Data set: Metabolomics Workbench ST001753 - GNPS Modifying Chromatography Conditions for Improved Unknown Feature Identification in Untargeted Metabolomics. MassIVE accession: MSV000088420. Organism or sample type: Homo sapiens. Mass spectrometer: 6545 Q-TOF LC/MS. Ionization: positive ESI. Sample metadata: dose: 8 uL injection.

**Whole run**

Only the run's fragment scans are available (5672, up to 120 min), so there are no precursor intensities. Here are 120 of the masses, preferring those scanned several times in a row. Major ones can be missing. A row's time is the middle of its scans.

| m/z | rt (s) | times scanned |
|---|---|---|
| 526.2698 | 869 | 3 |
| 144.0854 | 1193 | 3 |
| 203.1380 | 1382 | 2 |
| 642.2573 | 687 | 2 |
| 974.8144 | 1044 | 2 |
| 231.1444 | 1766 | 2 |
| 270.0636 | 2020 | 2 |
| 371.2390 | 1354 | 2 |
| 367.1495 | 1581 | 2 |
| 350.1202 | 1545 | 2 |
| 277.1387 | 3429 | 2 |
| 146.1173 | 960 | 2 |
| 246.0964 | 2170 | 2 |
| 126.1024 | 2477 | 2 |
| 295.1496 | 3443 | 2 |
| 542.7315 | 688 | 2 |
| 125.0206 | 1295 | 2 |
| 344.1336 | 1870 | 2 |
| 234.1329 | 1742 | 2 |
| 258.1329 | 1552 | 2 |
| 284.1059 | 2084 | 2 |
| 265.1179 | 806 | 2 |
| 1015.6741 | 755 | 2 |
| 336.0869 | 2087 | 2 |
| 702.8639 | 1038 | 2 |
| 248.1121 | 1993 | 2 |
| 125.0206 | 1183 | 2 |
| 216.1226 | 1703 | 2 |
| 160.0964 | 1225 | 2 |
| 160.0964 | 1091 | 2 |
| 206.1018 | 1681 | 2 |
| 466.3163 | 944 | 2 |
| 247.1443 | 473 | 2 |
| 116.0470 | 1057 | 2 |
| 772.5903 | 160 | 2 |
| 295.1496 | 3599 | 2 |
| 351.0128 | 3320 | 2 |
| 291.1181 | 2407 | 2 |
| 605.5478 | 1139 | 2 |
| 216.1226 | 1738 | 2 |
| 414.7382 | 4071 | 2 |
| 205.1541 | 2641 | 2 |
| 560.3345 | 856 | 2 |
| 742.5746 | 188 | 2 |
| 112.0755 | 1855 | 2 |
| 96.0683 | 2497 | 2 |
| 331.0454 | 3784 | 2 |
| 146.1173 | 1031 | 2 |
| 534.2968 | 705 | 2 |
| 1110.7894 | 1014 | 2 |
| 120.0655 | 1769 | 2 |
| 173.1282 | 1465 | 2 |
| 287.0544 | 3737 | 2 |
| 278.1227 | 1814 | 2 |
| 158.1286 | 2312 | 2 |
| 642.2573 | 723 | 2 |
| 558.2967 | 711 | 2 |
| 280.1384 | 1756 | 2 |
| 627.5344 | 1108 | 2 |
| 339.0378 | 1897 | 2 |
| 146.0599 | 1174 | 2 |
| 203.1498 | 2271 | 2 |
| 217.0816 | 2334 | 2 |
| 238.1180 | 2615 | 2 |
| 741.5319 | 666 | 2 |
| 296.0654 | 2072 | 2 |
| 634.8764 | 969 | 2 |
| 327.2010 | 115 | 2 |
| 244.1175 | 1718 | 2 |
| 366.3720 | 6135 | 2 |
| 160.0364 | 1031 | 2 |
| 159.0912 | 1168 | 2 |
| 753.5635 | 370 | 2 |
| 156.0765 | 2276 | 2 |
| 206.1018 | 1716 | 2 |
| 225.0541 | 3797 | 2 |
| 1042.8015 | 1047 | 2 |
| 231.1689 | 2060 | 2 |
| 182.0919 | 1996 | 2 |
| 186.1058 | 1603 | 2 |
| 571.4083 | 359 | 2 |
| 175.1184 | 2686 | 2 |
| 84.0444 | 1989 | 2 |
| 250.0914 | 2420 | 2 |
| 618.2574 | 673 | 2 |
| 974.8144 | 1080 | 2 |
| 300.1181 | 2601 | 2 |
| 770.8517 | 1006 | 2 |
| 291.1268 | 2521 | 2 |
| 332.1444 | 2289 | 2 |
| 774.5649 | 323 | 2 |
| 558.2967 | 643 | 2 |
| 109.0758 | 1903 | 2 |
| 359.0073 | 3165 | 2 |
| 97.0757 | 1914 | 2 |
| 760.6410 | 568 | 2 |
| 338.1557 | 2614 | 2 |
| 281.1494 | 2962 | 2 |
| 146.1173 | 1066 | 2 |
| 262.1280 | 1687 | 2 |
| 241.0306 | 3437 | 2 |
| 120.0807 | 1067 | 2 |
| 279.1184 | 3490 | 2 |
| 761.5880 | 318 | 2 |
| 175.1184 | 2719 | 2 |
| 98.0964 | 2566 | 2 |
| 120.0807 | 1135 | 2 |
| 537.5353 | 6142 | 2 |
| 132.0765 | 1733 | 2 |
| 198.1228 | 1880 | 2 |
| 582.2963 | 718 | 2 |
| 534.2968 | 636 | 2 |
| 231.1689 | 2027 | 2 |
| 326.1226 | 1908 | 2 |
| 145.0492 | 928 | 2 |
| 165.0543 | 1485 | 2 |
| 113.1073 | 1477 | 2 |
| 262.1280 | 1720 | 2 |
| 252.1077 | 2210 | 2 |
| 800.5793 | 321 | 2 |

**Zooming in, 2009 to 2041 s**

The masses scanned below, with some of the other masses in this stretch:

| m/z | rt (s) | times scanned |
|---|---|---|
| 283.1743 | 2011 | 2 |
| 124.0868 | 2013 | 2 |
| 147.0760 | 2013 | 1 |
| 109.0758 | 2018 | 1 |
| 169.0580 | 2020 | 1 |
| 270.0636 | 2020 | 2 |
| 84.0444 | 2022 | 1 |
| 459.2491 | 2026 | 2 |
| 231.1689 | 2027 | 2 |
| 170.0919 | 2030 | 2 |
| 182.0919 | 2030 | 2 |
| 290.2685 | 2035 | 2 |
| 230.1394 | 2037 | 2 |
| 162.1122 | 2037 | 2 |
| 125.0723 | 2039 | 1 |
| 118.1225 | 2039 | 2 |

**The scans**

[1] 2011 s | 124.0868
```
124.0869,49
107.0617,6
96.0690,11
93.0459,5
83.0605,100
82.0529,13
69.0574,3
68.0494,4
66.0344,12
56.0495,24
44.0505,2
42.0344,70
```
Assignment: Ion formula C6H10N3+; adduct and structure open. Estimated probability 1.00.
Peaks: 124.0869 = precursor; 83.0605 = C4H7N2+ loss of C2H3N; 66.0344 = C4H4N+ loss of C2H6N2; 56.0495 = C3H6N+ loss of C3H4N2; 42.0344 = C2H4N+ loss of C4H6N2

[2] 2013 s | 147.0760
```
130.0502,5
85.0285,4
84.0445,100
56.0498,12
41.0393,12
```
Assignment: Neutral formula C5H10N2O3 ([M+H]+); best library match Glutamine, SMILES N=C(O)CCC(N)C(=O)O.
Peaks: 130.0502 = C5H8NO3+ loss of NH3; 85.0285 = C4H5O2+ loss of CH6N2O; 84.0445 = C4H6NO+ loss of CH5NO2; 56.0498 = C3H6N+ loss of C2H5NO3; 41.0393 = C3H5+ loss of C2H6N2O3

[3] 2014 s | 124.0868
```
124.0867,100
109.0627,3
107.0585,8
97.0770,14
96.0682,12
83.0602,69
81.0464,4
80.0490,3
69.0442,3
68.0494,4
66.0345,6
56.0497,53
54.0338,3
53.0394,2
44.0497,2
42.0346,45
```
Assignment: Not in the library, but it fragments like 2,3,5-Trimethylpyrazine (Cc1cnc(C)c(C)n1) offset by +0.9952 = +N -CH. Formula C6H9N3, [M+H]+. Treat the relationship as a lead only.
Peaks: 124.0867 = precursor; 83.0602 = C4H7N2+ loss of C2H3N; 80.0490 = C5H6N+ loss of CH4N2; 66.0345 = C4H4N+ loss of C2H6N2; 56.0497 = C3H6N+ loss of C3H4N2; 54.0338 = C3H4N+ loss of C3H6N2; 53.0394 = C4H5+ loss of C2H5N3; 42.0346 = C2H4N+ loss of C4H6N2

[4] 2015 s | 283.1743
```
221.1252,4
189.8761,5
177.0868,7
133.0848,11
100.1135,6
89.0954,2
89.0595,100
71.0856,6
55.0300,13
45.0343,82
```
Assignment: [M+H]+ of C12H26O7; best candidate, uncertain: Hexaethylene glycol, OCCOCCOCCOCCOCCOCCO. Estimated probability 0.68. Likely class: Organooxygen compounds.
Possible structures for C12H26O7 [M+H]+ (probability): Hexaethylene glycol, OCCOCCOCCOCCOCCOCCO: 0.68; not listed: 0.32
Peaks: 133.0848 = C6H13O3+ loss of C6H14O4; 89.0595 = C4H9O2+ loss of C8H18O5; 71.0856 = C5H11+; 45.0343 = C2H5O+

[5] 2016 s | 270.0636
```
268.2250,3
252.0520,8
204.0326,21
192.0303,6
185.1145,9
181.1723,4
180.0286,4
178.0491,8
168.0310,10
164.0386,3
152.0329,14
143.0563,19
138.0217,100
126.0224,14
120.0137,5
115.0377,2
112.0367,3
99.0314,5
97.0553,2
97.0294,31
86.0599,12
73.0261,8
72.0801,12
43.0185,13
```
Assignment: Ion formula C8H16NO7S+; adduct and structure open. Estimated probability 1.00. Likely class: Organic sulfonic acids and derivatives.
Possible structures for C8H17NO8S [M+H-H2O]+ (probability): O=C(CNCCS(=O)(=O)O)C(O)C(O)C(O)CO: 0.48; O=CC(NCCS(=O)(=O)O)C(O)C(O)C(O)CO (in silico): 0.04; not listed: 0.48
Peaks: 252.0520 = C8H14NO6S+ loss of H2O; 204.0326 = C7H10NO4S+; 138.0217 = C3H8NO3S+ loss of C5H8O4; 126.0224 = C2H8NO3S+ loss of C6H8O4; 86.0599 = C4H8NO+ loss of C4H8O6S; 72.0801 = C4H10N+ loss of C4H6O7S; 43.0185 = C2H3O+

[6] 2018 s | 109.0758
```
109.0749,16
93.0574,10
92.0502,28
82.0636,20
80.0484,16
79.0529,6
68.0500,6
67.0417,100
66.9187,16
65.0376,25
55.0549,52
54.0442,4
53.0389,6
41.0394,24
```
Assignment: Likely formula C6H8N2 ([M+H]+, ion C6H9N2+). Estimated probability 0.96.
Possible structures for C6H8N2 [M+H]+ (probability): 2,6-dimethylpyrazine, Cc1cncc(C)n1: 0.05; 2-methylidene-1,3-dihydro-1,3-diazepine, C=C1NC=CC=CN1: 0.03; 3,6-dimethylpyridazine, Cc1ccc(C)nn1: 0.03; not listed: 0.89
Peaks: 109.0749 = precursor; 92.0502 = C6H6N+ loss of NH3; 80.0484 = C5H6N+ loss of CH3N; 68.0500 = C4H6N+ loss of C2H3N; 65.0376 = C5H5+ loss of CH4N2; 55.0549 = C4H7+ loss of C2H2N2; 53.0389 = C4H5+ loss of C2H4N2; 41.0394 = C3H5+ loss of C3H4N2

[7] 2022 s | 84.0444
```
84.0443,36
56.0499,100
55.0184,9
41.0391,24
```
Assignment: Ion formula C4H6NO+; adduct and structure open. Estimated probability 1.00.
Peaks: 84.0443 = precursor; 56.0499 = C3H6N+ loss of CO; 55.0184 = C3H3O+ loss of CH3N; 41.0391 = C3H5+ loss of HNCO

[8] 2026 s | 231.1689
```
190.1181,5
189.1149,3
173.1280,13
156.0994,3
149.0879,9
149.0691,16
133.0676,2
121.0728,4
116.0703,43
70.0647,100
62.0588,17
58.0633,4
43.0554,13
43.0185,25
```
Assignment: Ion formula C11H23N2O3+; adduct and structure open. Estimated probability 0.98.
Peaks: 173.1280 = C8H17N2O2+ loss of C3H6O; 116.0703 = C5H10NO2+ loss of C6H13NO; 70.0647 = C4H8N+ loss of C7H15NO3; 43.0185 = C2H3O+ loss of C9H20N2O2

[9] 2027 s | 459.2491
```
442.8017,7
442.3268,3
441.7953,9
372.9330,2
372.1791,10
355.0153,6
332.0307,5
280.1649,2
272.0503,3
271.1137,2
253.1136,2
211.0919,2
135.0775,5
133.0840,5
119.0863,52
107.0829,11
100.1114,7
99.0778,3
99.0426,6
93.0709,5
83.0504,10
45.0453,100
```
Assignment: Low-mass fragments fit 119.0863 C9H11+, 100.1114 C6H14N+.

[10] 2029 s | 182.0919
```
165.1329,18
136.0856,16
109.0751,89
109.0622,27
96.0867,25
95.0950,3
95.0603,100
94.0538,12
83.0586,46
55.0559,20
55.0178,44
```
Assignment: Likely formula C8H11N3O2 ([M+H]+, ion C8H12N3O2+). A better scan would help confirm this. Estimated probability 0.93.
Possible structures for C8H11N3O2 [M+H]+ (probability): CC1NC(C(=O)O)Cc2[nH]cnc21: 0.32; CC1(C(=O)O)Cc2nc[nH]c2CN1: 0.09; CC1(C(=O)O)NCCc2[nH]cnc21: 0.03; Cn1cnc2c1CC(C(=O)O)NC2: 0.03; not listed: 0.53
Peaks: 109.0751 = C6H9N2+ loss of C2H3NO2; 95.0603 = C5H7N2+ loss of C3H5NO2; 55.0178 = C3H3O+ loss of C5H9N3O

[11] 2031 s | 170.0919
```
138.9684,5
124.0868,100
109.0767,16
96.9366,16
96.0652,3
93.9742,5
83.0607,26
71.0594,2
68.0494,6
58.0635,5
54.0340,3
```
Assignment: Likely 1-Methyl-L-histidine, Cn1cnc(CC(N)C(=O)O)c1 (C7H11N3O2, [M+H]+). Estimated probability 0.85. Likely class: Carboxylic acids and derivatives.
Possible structures for C7H11N3O2 [M+H]+ (probability): 1-Methyl-L-histidine, Cn1cnc(CC(N)C(=O)O)c1: 0.85; not listed: 0.15
Peaks: 124.0868 = C6H10N3+ loss of CH2O2; 109.0767 = C6H9N2+ loss of CH3NO2; 83.0607 = C4H7N2+ loss of C3H5NO2; 68.0494 = C4H6N+ loss of C3H6N2O2

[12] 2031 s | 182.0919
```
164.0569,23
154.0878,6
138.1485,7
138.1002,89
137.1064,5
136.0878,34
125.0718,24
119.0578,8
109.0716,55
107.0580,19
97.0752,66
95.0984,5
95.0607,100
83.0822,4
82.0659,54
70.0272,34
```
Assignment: Likely formula C8H11N3O2 ([M+H]+, ion C8H12N3O2+). Estimated probability 0.98.
Possible structures for C8H11N3O2 [M+H]+ (probability): Cn1cnc2c1CC(C(=O)O)NC2: 0.05; CC1NC(C(=O)O)Cc2cncn21: 0.04; 5,6-dimethyl-3-(methylamino)pyrazine-2-carboxylic acid, CNc1nc(C)c(C)nc1C(=O)O: 0.03; not listed: 0.88
Peaks: 164.0569 = C8H8N2O2+•; 136.0878 = C7H10N3+ loss of CH2O2; 125.0718 = C6H9N2O+ loss of C2H3NO; 97.0752 = C5H9N2+ loss of C3H3NO2; 95.0607 = C5H7N2+ loss of C3H5NO2; 82.0659 = C5H8N+ loss of C3H4N2O2

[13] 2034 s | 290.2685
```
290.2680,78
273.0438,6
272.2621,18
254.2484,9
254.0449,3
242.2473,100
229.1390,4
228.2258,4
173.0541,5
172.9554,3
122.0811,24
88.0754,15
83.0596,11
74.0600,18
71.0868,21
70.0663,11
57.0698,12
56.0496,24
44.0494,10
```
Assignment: Tentatively N,N-bis(2-hydroxyethyl)dodecan-1-amine oxide, CCCCCCCCCCCC[N+]([O-])(CCO)CCO or a related isomer (C16H35NO3, [M+H]+). Estimated probability 0.50. Likely class: Organonitrogen compounds.
Possible structures for C16H35NO3 [M+H]+ (probability): N,N-bis(2-hydroxyethyl)dodecan-1-amine oxide, CCCCCCCCCCCC[N+]([O-])(CCO)CCO: 0.38; not listed: 0.62
Peaks: 290.2680 = precursor; 254.2484 = C16H32NO+ loss of 2 H2O; 242.2473 = C15H32NO+ loss of CH4O2; 122.0811 = C4H12NO3+ loss of C12H24; 88.0754 = C4H10NO+; 74.0600 = C3H8NO+; 57.0698 = C4H9+; 56.0496 = C3H6N+; 44.0494 = C2H6N+

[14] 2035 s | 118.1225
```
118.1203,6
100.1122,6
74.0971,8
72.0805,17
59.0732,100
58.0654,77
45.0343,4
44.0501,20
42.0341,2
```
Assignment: Likely N,N-Diethylethanolamine, CCN(CC)CCO (C6H15NO, [M+H]+). Estimated probability 0.80. Likely class: Organonitrogen compounds.
Possible structures for C6H15NO [M+H]+ (probability): N,N-Diethylethanolamine, CCN(CC)CCO: 0.80; not listed: 0.20
Peaks: 100.1122 = C6H14N+ loss of H2O; 74.0971 = C4H12N+ loss of C2H4O; 72.0805 = C4H10N+ loss of C2H6O; 58.0654 = C3H8N+ loss of C3H8O; 45.0343 = C2H5O+ loss of C4H11N; 44.0501 = C2H6N+ loss of C4H10O

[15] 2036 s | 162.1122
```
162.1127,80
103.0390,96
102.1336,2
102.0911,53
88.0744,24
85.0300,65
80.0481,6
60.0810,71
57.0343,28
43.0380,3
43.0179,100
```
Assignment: Ion formula C7H16NO3+; adduct and structure open. Estimated probability 1.00. Likely class: Organonitrogen compounds.
Peaks: 162.1127 = precursor; 103.0390 = C4H7O3+ loss of C3H9N; 102.0911 = C5H12NO+ loss of C2H4O2; 60.0810 = C3H10N+ loss of C4H6O3; 57.0343 = C3H5O+ loss of C4H11NO2; 43.0179 = C2H3O+ loss of C5H13NO2

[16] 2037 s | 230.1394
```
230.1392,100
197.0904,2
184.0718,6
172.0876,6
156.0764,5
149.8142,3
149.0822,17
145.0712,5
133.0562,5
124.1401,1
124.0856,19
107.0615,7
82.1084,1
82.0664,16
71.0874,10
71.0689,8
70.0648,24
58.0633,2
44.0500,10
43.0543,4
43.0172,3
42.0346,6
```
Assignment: Ion formula C12H16N5+; adduct and structure open. A better scan would help confirm this.

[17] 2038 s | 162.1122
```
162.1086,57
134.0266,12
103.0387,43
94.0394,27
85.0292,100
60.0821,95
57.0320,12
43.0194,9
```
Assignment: Neutral losses: C3H9N to 103.0387. Low-mass fragments fit 103.0387 C4H7O3+.

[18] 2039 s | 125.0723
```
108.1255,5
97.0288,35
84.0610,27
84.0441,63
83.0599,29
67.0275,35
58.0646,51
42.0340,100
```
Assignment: Ion formula C6H9N2O+; adduct and structure open. Estimated probability 0.91.
Peaks: 84.0441 = C4H6NO+ loss of C2H3N; 83.0599 = C4H7N2+ loss of C2H2O; 58.0646 = C3H8N+ loss of C3HNO; 42.0340 = C2H4N+ loss of C4H5NO

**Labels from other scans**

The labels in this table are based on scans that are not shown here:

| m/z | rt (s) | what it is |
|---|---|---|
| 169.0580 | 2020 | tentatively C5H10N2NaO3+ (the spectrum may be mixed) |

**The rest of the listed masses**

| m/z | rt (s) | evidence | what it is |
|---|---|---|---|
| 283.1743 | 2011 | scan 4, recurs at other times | tentatively Hexaethylene glycol, C12H26O7 [M+H]+, usually a lab contaminant (perhaps background, or a peak's tail) |
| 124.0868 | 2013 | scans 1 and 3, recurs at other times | probably C6H9N3 [M+H]+ (perhaps background, or a peak's tail) |
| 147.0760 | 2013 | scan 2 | putatively Glutamine, C5H10N2O3 [M+H]+ |
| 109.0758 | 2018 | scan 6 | probably C6H8N2 [M+H]+ |
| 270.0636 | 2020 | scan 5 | C8H16NO7S+ |
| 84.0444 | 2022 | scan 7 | C4H6NO+ |
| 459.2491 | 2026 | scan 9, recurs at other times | unlabelled (perhaps background, or a peak's tail) |
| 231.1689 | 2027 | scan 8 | C11H23N2O3+ |
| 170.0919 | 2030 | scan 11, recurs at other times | likely 1-Methyl-L-histidine, C7H11N3O2 [M+H]+ (perhaps background, or a peak's tail) |
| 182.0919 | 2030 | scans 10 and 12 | probably C8H11N3O2 [M+H]+ |
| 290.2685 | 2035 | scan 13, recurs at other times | tentatively N,N-bis(2-hydroxyethyl)dodecan-1-amine oxide or an isomer, C16H35NO3 [M+H]+, usually a lab contaminant (perhaps background, or a peak's tail) |
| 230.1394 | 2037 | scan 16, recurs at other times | probably C12H16N5+ (perhaps background, or a peak's tail) |
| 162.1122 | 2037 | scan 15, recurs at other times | C7H16NO3+ (perhaps background, or a peak's tail) |
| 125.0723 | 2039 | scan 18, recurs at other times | C6H9N2O+ (perhaps background, or a peak's tail) |
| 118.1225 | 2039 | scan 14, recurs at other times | likely N,N-Diethylethanolamine, C6H15NO [M+H]+, usually a lab contaminant (perhaps background, or a peak's tail) |